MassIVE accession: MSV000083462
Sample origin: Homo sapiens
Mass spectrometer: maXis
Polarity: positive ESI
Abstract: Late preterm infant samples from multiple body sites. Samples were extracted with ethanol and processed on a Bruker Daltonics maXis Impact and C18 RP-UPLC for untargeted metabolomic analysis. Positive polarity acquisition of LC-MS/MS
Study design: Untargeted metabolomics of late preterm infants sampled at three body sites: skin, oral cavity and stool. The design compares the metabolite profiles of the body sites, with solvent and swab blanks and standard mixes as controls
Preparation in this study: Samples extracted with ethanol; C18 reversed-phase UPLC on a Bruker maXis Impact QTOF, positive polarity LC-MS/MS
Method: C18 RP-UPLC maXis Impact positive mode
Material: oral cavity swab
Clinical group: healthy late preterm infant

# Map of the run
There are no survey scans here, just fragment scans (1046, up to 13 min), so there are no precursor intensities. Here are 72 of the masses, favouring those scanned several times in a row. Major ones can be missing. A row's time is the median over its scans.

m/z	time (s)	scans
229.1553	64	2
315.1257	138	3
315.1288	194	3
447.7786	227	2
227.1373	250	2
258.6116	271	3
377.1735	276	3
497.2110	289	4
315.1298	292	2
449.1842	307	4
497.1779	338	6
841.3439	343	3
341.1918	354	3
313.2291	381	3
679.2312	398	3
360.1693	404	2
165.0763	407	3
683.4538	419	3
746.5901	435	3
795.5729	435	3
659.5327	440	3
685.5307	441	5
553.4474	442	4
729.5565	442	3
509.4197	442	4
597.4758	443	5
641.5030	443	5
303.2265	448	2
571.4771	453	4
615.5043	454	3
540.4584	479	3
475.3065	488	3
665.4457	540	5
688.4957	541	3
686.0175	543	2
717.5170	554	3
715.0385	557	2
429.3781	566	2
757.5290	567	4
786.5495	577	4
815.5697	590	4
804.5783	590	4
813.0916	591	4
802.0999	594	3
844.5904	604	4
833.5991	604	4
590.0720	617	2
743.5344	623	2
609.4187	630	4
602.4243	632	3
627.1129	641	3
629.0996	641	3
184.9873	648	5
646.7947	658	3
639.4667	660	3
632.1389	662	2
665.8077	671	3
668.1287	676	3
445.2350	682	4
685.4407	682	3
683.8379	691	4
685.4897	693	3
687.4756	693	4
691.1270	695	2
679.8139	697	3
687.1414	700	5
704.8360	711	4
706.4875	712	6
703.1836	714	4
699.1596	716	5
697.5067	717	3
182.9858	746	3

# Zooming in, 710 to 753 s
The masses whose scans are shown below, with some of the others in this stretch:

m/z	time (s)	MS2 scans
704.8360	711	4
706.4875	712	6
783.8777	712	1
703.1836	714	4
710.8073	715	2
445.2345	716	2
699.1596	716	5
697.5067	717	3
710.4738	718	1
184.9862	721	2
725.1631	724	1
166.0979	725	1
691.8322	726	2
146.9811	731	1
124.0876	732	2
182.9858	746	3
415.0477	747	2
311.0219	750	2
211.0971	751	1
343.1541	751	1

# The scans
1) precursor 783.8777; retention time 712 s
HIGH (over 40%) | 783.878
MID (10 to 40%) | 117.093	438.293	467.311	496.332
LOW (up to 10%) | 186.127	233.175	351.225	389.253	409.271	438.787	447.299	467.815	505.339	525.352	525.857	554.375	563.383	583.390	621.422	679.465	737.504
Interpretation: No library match. Formula: undetermined. Small ions: 117.093 C6H13O2+.

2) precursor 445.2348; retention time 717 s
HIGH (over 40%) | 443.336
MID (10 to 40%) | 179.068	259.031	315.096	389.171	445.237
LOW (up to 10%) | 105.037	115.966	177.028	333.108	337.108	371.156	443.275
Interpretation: Best ion formula, uncertain: C20H39NaO7P+. Some main peaks are unassigned, so the spectrum may be mixed.

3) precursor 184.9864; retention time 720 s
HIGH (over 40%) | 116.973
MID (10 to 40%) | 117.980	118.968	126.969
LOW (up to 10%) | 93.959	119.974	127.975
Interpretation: Likely inorganic or metal-containing ion. Confidence 0.80.

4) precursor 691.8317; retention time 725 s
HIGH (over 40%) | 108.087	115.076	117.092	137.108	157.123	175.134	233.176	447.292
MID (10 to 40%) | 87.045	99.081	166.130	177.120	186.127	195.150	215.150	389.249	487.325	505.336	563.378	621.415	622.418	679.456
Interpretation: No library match. Formula: undetermined. Small ions: 137.108 C8H13N2+, 87.045 C4H7O2+.

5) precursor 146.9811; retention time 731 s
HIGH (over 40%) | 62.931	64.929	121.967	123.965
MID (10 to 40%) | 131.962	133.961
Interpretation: Likely inorganic or metal-containing ion. Confidence 0.80.

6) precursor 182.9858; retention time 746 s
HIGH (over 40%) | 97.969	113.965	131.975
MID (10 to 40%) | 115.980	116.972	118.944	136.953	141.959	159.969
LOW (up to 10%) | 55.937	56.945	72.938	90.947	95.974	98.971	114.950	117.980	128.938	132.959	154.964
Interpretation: Likely inorganic or metal-containing ion. Confidence 0.80.

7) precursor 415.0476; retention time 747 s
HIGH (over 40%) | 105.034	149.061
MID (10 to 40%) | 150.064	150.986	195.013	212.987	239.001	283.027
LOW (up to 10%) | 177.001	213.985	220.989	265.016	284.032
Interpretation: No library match. Tentative formulas, best first: C14H16NaO13+, score 0.14; C18H16NaO8S+, score 0.09.

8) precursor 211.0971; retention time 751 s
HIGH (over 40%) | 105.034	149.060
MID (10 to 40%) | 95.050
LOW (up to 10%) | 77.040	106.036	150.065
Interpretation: [M+H]+ of C11H14O4, probably 2-(2-Hydroxyethoxy)ethyl benzoate, O=C(OCCOCCO)c1ccccc1. Confidence 0.75. Class: Benzene and substituted derivatives.
Peak formulas, by exact mass: 77.040 C6H5+ phenyl | 95.050 C6H7O+ | 105.034 C7H5O+ benzoyl | 149.060 C9H9O2+ (*CCOC(=O)c1ccccc1)
Possible structures for C11H14O4 [M+H]+ (probability): 0.75 2-(2-Hydroxyethoxy)ethyl benzoate, O=C(OCCOCCO)c1ccccc1 | 0.25 other

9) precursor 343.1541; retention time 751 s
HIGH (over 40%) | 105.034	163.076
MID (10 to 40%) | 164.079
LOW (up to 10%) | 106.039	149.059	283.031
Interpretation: Tentatively Di(propylene glycol) dibenzoate, CC(COCC(C)OC(=O)c1ccccc1)OC(=O)c1ccccc1 (C20H22O5, [M+H]+). Confidence 0.60. Class: Benzene and substituted derivatives.
Peak formulas, by exact mass: 105.034 C7H5O+ | 149.059 C9H9O2+ | 163.076 C10H11O2+
Possible structures for C20H22O5 [M+H]+ (probability): 0.60 Di(propylene glycol) dibenzoate, CC(COCC(C)OC(=O)c1ccccc1)OC(=O)c1ccccc1 | 0.11 2-(2-benzoyloxypropoxy)propyl benzoate, CC(COC(=O)c1ccccc1)OCC(C)OC(=O)c1ccccc1 | 0.10 3-(3-benzoyloxypropoxy)propyl benzoate, O=C(OCCCOCCCOC(=O)c1ccccc1)c1ccccc1 | 0.09 2-(1-benzoyloxypropan-2-yloxy)propyl benzoate, CC(COC(=O)c1ccccc1)OC(C)COC(=O)c1ccccc1 | 0.10 other

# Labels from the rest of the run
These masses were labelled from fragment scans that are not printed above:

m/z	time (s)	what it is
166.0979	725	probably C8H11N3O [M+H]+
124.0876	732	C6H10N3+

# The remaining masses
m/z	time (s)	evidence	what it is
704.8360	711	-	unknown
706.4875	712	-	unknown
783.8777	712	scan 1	unknown
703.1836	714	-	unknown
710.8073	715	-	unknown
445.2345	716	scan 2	tentatively C20H39NaO7P+ (the spectrum may be mixed)
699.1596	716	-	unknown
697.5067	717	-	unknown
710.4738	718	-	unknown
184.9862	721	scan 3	probably an inorganic or metal-containing ion
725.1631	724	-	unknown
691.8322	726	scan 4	unknown
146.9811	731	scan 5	probably an inorganic or metal-containing ion
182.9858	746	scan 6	probably an inorganic or metal-containing ion
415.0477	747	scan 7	unknown
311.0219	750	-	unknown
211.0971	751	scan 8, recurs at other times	likely 2-(2-Hydroxyethoxy)ethyl benzoate, C11H14O4 [M+H]+, usually a lab contaminant (perhaps background, or a peak's tail)
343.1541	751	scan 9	tentatively Di(propylene glycol) dibenzoate, C20H22O5 [M+H]+, usually a lab contaminant